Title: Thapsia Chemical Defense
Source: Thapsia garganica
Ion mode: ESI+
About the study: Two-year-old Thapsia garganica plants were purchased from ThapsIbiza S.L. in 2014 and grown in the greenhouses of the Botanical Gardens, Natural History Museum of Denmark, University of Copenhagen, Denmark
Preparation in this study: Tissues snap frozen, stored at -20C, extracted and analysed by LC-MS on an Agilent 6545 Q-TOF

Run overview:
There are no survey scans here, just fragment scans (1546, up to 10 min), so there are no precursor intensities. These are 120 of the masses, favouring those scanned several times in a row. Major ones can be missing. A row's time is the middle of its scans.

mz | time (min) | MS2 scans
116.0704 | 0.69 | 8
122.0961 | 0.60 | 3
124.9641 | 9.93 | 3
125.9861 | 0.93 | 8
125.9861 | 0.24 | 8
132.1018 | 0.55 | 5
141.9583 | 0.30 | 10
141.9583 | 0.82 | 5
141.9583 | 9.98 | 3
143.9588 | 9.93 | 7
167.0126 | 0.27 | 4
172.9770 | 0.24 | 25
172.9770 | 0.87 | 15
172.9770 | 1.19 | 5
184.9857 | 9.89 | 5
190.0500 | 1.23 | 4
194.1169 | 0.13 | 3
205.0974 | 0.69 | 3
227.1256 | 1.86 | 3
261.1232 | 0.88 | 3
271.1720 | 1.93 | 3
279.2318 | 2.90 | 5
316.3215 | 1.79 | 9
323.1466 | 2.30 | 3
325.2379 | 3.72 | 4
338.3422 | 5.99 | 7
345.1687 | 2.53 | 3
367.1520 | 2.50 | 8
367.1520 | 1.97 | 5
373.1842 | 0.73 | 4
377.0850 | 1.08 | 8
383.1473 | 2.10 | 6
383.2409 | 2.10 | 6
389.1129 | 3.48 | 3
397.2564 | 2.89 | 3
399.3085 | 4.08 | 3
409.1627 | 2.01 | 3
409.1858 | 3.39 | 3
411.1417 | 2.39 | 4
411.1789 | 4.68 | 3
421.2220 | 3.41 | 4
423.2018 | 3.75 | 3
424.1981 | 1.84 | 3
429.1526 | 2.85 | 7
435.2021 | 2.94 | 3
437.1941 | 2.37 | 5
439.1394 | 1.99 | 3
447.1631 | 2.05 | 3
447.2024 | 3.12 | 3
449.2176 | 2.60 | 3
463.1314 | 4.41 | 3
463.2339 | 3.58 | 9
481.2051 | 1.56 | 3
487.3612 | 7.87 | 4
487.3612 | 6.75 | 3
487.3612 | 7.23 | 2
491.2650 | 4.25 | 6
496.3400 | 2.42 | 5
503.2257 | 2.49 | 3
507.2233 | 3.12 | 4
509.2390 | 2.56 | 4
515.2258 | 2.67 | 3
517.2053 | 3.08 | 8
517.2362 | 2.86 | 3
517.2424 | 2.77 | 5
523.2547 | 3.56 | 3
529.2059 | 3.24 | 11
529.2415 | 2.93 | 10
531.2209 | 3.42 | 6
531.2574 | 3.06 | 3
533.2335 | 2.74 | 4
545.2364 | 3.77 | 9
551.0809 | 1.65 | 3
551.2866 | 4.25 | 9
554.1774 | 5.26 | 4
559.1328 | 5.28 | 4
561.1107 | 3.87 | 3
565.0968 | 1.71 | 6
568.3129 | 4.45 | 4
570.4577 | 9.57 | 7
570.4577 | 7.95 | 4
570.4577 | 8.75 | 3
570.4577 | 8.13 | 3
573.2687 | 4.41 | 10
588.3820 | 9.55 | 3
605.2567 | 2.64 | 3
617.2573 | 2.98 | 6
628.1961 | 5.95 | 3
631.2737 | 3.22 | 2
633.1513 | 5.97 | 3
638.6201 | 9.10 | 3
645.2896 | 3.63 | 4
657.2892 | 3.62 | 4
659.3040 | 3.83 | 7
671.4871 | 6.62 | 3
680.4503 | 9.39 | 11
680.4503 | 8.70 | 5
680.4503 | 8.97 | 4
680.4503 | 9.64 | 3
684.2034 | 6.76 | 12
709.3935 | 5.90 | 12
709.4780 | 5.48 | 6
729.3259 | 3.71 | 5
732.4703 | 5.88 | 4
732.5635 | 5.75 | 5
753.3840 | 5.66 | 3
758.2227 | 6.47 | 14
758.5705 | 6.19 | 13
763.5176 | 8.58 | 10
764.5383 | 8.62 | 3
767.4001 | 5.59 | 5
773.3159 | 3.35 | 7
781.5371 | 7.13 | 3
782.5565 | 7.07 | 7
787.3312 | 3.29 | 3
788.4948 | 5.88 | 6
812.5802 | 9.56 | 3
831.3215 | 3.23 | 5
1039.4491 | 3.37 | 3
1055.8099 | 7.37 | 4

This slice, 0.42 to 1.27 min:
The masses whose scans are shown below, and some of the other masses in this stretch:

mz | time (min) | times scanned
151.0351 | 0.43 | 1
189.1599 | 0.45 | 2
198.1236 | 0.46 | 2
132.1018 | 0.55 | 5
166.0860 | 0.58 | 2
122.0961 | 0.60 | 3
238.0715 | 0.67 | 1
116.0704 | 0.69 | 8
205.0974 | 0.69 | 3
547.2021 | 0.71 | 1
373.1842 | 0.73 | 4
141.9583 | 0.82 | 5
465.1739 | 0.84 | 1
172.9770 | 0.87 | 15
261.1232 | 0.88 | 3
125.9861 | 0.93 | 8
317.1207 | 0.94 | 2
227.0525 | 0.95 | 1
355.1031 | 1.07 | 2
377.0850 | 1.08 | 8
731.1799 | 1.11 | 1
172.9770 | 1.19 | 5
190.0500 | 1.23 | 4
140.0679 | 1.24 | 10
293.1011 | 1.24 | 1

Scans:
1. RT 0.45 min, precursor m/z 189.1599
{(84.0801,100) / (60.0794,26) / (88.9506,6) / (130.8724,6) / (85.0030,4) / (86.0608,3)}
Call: [M]+ of C9H21N2O2; probably Nepsilon,nepsilon,nepsilon-trimethyllysine, C[N+](C)(C)CCCCC(N)C(=O)[O-] or a near isomer.
Annotated peaks:
- 84.0801 C5H10N+

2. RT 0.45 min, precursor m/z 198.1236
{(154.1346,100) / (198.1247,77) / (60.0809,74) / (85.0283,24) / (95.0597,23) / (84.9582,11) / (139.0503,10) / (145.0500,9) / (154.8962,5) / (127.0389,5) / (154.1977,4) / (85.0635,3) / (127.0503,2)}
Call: [M+H]+ of C9H15N3O2, probably Hercynine, C[N+](C)(C)C(Cc1cnc[nH]1)C(=O)[O-].
Structure candidates for C9H15N3O2 [M+H]+, most likely first:
- Hercynine, C[N+](C)(C)C(Cc1cnc[nH]1)C(=O)[O-], p=71%
- none of these, p=29%
Annotated peaks:
- 60.0809 C3H10N+ protonated trimethylamine
- 85.0283 C4H5O2+
- 95.0597 C5H7N2+
- 139.0503 C6H7N2O2+ (loss of C3H9N)
- 154.1346 C8H16N3+ (loss of CO2)
- 198.1247 C9H16N3O2+ precursor

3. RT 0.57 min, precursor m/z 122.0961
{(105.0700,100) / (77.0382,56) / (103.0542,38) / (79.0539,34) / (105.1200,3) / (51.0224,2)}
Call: The ion is best explained as C8H12N+.
Annotated peaks:
- 77.0382 C6H5+ (loss of C2H7N)
- 79.0539 C6H7+ (loss of C2H5N)
- 105.0700 C8H9+ (loss of NH3)

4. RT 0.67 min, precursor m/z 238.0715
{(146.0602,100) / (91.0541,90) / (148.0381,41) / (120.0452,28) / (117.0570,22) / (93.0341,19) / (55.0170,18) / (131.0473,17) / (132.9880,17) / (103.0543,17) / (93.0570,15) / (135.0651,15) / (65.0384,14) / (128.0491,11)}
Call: C11H12NO5+; most likely C11H11NO5 as [M+H]+. No structure assigned.
Annotated peaks:
- 55.0170 C3H3O+
- 65.0384 C5H5+
- 91.0541 C7H7+
- 93.0341 C6H5O+
- 103.0543 C8H7+
- 117.0570 C8H7N+•
- 120.0452 C7H6NO+
- 128.0491 C9H6N+
- 146.0602 C9H8NO+ (loss of C2H4O4)
- 148.0381 C8H6NO2+ (loss of C3H6O3)

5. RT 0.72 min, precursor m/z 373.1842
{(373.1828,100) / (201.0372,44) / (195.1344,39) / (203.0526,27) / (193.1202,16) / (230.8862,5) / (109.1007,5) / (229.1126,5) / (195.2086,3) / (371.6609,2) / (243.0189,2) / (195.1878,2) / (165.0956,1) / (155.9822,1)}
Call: C16H30NaO8+; most likely C16H30O8 as [M+Na]+. No structure assigned.
Annotated peaks:
- 109.1007 C8H13+
- 193.1202 C10H18NaO2+
- 195.1344 C10H20NaO2+
- 201.0372 C6H10NaO6+
- 203.0526 C6H12NaO6+
- 373.1828 C16H30NaO8+ precursor

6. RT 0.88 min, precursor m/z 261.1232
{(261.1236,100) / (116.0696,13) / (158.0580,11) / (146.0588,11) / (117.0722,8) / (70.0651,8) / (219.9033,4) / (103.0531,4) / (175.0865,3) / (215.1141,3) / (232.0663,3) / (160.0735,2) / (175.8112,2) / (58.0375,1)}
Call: C14H17N2O3+; most likely C14H16N2O3 as [M+H]+. No structure assigned.
Annotated peaks:
- 70.0651 C4H8N+
- 103.0531 C8H7+
- 116.0696 C5H10NO2+
- 146.0588 C9H8NO+
- 175.0865 C10H11N2O+ (loss of C4H6O2)
- 261.1236 C14H17N2O3+ precursor

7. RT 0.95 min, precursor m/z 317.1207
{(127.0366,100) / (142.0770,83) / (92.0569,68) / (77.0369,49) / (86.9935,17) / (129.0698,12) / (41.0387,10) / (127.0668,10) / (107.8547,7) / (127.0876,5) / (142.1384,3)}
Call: C12H22NaO8+; most likely C12H22O8 as [M+Na]+. No structure assigned. This scan alone may not settle the call.
Annotated peaks:
- 41.0387 C3H5+
- 127.0366 C4H8NaO3+
- 129.0698 C10H9+
- 142.0770 C11H10+•

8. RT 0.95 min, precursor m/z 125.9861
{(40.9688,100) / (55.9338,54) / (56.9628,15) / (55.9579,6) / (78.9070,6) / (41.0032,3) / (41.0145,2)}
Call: Reads as inorganic or metal-containing ion.

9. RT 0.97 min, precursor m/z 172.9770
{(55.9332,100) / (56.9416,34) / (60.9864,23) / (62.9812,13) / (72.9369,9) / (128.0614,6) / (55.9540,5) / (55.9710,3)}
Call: Reads as inorganic or metal-containing ion.

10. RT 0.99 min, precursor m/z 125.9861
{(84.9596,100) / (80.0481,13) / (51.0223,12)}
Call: Reads as inorganic or metal-containing ion. This scan alone may not settle the call.

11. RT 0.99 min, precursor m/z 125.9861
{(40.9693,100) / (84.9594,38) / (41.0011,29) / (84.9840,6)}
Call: Reads as inorganic or metal-containing ion. This scan alone may not settle the call.

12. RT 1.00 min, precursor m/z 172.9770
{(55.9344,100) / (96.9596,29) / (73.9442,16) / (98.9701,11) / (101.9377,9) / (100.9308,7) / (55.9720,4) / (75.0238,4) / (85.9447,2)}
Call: Reads as inorganic or metal-containing ion.

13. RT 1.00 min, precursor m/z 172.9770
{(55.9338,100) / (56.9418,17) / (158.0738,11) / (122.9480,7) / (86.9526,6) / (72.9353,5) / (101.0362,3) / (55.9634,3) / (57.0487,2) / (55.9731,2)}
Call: Reads as inorganic or metal-containing ion.

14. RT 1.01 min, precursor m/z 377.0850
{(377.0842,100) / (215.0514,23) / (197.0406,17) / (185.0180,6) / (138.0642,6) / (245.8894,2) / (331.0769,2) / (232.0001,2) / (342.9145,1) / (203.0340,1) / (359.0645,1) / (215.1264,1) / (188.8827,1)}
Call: [M+Na]+ of C16H18O9; a weak lead is Chlorogenic Acid, O=C(C=Cc1ccc(O)c(O)c1)OC1CC(O)(C(=O)O)CC(O)C1O or something close to it.
Structure candidates for C16H18O9 [M+Na]+, most likely first:
- Chlorogenic Acid, O=C(C=Cc1ccc(O)c(O)c1)OC1CC(O)(C(=O)O)CC(O)C1O, p=13%
- 1-Caffeoylquinic acid, O=C(C=Cc1ccc(O)c(O)c1)OC1(C(=O)O)CC(O)C(O)C(O)C1, p=7%
- O=C(C=Cc1ccc(O)c(O)c1)OC1CC(O)CC(O)(C(=O)O)C1O, p=5%
- O=C(C=Cc1ccc(O)c(O)c1)OC1(O)CC(O)C(O)C(C(=O)O)C1, p=4%
- Cryptochlorogenic acid, O=C(C=Cc1ccc(O)c(O)c1)OC1C(O)CC(O)(C(=O)O)CC1O, p=3%
- none of these, p=68%
Annotated peaks:
- 197.0406 C7H10NaO5+
- 203.0340 C11H7O4+
- 215.0514 C7H12NaO6+
- 331.0769 C15H16NaO7+ (loss of CH2O2)
- 377.0842 C16H18NaO9+ precursor

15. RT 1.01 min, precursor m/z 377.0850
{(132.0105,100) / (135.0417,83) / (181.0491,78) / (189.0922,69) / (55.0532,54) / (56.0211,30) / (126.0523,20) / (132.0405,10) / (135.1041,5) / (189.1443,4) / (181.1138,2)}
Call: Composition C16H18NaO9+; not identified further. This scan alone may not settle the call.
Annotated peaks:
- 55.0532 C4H7+
- 135.0417 C6H8NaO2+
- 181.0491 C9H9O4+

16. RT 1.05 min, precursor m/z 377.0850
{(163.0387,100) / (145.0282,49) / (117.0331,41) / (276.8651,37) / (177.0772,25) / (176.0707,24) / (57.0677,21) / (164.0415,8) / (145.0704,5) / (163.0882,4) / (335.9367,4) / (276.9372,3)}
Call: [M+Na]+ of C16H18O9; a weak lead is Chlorogenic Acid, O=C(C=Cc1ccc(O)c(O)c1)OC1CC(O)(C(=O)O)CC(O)C1O or something close to it. This scan alone may not settle the call.
Structure candidates for C16H18O9 [M+Na]+, most likely first:
- Chlorogenic Acid, O=C(C=Cc1ccc(O)c(O)c1)OC1CC(O)(C(=O)O)CC(O)C1O, p=9%
- O=C(C=Cc1ccc(O)c(O)c1)OC1CC(O)C(C(=O)O)C(O)C1O, p=5%
- O=C(C=Cc1ccc(O)c(O)c1)OC1CC(O)C(O)C(C(=O)O)C1O, p=4%
- O=C(C=Cc1ccc(O)c(O)c1)OC1CC(O)C(O)CC1(O)C(=O)O, p=3%
- O=C(C=Cc1ccc(O)c(O)c1)OC1CC(C(=O)O)CC(O)C1(O)O, p=3%
- none of these, p=76%
Annotated peaks:
- 117.0331 C8H5O+
- 145.0282 C9H5O2+
- 163.0387 C9H7O3+

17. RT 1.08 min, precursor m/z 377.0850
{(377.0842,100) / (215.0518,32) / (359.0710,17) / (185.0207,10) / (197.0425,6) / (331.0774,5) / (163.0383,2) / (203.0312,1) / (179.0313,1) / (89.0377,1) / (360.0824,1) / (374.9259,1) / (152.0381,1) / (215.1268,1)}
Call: Level 2: Chlorogenic Acid | C16H18O9 | [M+Na]+ | O=C(C=Cc1ccc(O)c(O)c1)OC1CC(O)(C(=O)O)CC(O)C1O Isomers are not excluded.
Annotated peaks:
- 179.0313 C7H8NaO4+
- 185.0207 C9H6NaO3+
- 203.0312 C9H8NaO4+
- 215.0518 C7H12NaO6+
- 331.0774 C15H16NaO7+ (loss of CH2O2)
- 359.0710 C16H16NaO8+ (loss of H2O)
- 377.0842 C16H18NaO9+ precursor

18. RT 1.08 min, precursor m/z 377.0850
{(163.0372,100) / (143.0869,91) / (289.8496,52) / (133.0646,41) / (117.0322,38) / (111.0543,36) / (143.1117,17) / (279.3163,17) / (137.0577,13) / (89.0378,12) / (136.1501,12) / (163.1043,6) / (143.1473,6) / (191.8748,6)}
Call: Composition C16H18NaO9+; not identified further. This scan alone may not settle the call.

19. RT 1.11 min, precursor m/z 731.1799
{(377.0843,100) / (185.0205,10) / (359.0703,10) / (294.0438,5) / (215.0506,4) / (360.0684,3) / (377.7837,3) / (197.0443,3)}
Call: Appears at about the same time as scan 17, and the two masses fit one molecule, C16H18O9, as [M+Na]+ there and [2M+Na]+ here. The ion is then C32H36NaO18+.
Annotated peaks:
- 185.0205 C9H6NaO3+

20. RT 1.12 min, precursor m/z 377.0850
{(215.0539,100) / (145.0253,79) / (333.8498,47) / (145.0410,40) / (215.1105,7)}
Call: [M+Na]+ of C16H18O9; a weak lead is Chlorogenic Acid, O=C(C=Cc1ccc(O)c(O)c1)OC1CC(O)(C(=O)O)CC(O)C1O or something close to it.
Structure candidates for C16H18O9 [M+Na]+, most likely first:
- Chlorogenic Acid, O=C(C=Cc1ccc(O)c(O)c1)OC1CC(O)(C(=O)O)CC(O)C1O, p=27%
- none of these, p=73%
Annotated peaks:
- 145.0253 C7H6NaO2+
- 215.0539 C9H11O6+

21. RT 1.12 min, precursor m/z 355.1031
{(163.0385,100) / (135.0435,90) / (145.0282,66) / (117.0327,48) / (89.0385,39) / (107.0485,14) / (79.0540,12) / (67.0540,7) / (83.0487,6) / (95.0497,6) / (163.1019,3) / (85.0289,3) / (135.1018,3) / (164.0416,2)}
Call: Appears at about the same time as scan 17, and together they fit one molecule, C16H18O9, as [M+Na]+ there and [M+H]+ here. [M+H]+ of Chlorogenic Acid (C16H18O9); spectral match. O=C(C=Cc1ccc(O)c(O)c1)OC1CC(O)(C(=O)O)CC(O)C1O The isomer Cryptochlorogenic acid (O=C(C=Cc1ccc(O)c(O)c1)OC1C(O)CC(O)(C(=O)O)CC1O) fits about as well.
Annotated peaks:
- 67.0540 C5H7+
- 79.0540 C6H7+
- 83.0487 C5H7O+
- 85.0289 C4H5O2+
- 89.0385 C7H5+
- 95.0497 C6H7O+
- 107.0485 C7H7O+
- 117.0327 C8H5O+
- 135.0435 C8H7O2+
- 145.0282 C9H5O2+
- 163.0385 C9H7O3+

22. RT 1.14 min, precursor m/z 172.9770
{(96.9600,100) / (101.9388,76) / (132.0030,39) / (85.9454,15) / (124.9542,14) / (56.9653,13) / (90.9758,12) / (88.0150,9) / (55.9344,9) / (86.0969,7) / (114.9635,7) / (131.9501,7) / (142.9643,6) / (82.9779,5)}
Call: Reads as inorganic or metal-containing ion.

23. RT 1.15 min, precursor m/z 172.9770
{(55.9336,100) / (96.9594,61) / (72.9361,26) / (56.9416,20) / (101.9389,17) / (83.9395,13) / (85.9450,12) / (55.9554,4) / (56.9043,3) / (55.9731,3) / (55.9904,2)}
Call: Reads as inorganic or metal-containing ion.

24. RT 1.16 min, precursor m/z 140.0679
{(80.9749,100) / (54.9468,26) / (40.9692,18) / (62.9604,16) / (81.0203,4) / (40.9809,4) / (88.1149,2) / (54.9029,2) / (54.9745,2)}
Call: Reads as inorganic or metal-containing ion. This scan alone may not settle the call.

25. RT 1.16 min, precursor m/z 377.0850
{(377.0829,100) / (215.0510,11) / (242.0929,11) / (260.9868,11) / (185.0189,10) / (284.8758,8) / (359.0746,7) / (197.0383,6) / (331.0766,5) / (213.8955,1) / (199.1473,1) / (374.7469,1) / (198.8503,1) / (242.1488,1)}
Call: [M+Na]+ of C16H18O9; a weak lead is Chlorogenic Acid, O=C(C=Cc1ccc(O)c(O)c1)OC1CC(O)(C(=O)O)CC(O)C1O or something close to it.
Structure candidates for C16H18O9 [M+Na]+, most likely first:
- Chlorogenic Acid, O=C(C=Cc1ccc(O)c(O)c1)OC1CC(O)(C(=O)O)CC(O)C1O, p=13%
- O=COC1(O)CC(O)C(OC(=O)C=Cc2ccc(O)c(O)c2)C(O)C1, p=4%
- Cryptochlorogenic acid, O=C(C=Cc1ccc(O)c(O)c1)OC1C(O)CC(O)(C(=O)O)CC1O, p=3%
- O=COC1(O)CC(O)C(O)C(OC(=O)C=Cc2ccc(O)c(O)c2)C1, p=3%
- none of these, p=77%
Annotated peaks:
- 215.0510 C7H12NaO6+
- 242.0929 C15H14O3+•
- 331.0766 C15H16NaO7+ (loss of CH2O2)
- 359.0746 C16H16NaO8+ (loss of H2O)
- 377.0829 C16H18NaO9+ precursor

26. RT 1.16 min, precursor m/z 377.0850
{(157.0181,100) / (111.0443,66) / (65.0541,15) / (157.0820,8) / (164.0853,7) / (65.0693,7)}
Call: Ion formula probably C16H18NaO9+. This scan alone may not settle the call. Some main peaks are unassigned, so the spectrum may be mixed.

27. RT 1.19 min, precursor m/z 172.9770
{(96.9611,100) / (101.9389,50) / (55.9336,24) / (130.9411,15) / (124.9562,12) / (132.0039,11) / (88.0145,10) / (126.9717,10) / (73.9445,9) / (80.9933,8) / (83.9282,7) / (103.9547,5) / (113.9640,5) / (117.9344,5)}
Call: Reads as inorganic or metal-containing ion.

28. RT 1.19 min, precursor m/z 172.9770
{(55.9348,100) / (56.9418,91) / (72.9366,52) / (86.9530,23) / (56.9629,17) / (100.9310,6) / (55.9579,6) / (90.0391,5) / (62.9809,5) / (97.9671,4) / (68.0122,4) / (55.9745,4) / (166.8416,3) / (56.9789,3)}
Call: Reads as inorganic or metal-containing ion.

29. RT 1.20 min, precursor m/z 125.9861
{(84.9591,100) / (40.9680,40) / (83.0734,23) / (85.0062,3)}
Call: Reads as inorganic or metal-containing ion.

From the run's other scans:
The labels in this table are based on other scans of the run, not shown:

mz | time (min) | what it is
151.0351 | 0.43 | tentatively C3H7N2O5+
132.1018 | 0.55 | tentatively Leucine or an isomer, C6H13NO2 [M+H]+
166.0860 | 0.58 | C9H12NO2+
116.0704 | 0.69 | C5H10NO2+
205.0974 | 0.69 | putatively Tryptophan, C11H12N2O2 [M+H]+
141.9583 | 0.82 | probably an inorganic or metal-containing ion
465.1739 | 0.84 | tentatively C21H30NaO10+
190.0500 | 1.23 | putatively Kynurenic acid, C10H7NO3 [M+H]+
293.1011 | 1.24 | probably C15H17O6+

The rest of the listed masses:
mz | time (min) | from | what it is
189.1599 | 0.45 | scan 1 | likely Nepsilon,nepsilon,nepsilon-trimethyllysine or an isomer, C9H21N2O2 [M]+
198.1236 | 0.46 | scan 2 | likely Hercynine, C9H15N3O2 [M+H]+
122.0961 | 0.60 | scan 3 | C8H12N+
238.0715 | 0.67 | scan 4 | probably C11H11NO5 [M+H]+
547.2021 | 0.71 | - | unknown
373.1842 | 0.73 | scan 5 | probably C16H30O8 [M+Na]+
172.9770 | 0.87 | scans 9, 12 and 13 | probably an inorganic or metal-containing ion
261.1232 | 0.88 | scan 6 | probably C14H16N2O3 [M+H]+
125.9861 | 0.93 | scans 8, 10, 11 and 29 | probably an inorganic or metal-containing ion
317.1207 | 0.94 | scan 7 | probably C12H22O8 [M+Na]+
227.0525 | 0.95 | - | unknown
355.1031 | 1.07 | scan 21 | putatively Chlorogenic Acid or an isomer, C16H18O9 [M+H]+
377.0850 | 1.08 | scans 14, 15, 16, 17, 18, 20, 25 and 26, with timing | probably [M+Na]+ of the molecule that gives 355.1031 (putatively Chlorogenic Acid or an isomer)
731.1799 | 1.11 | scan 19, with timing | probably [2M+Na]+ of the molecule that gives 355.1031 (putatively Chlorogenic Acid or an isomer)
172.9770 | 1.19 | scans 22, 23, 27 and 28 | probably an inorganic or metal-containing ion
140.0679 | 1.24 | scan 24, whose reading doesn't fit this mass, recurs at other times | unknown (perhaps background, or a peak's tail)

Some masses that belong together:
- At 1.07 min, 3 masses probably come from one molecule, putatively Chlorogenic Acid or an isomer (C16H18O9): 355.1031 [M+H]+, 377.0850 [M+Na]+ and 731.1799 [2M+Na]+.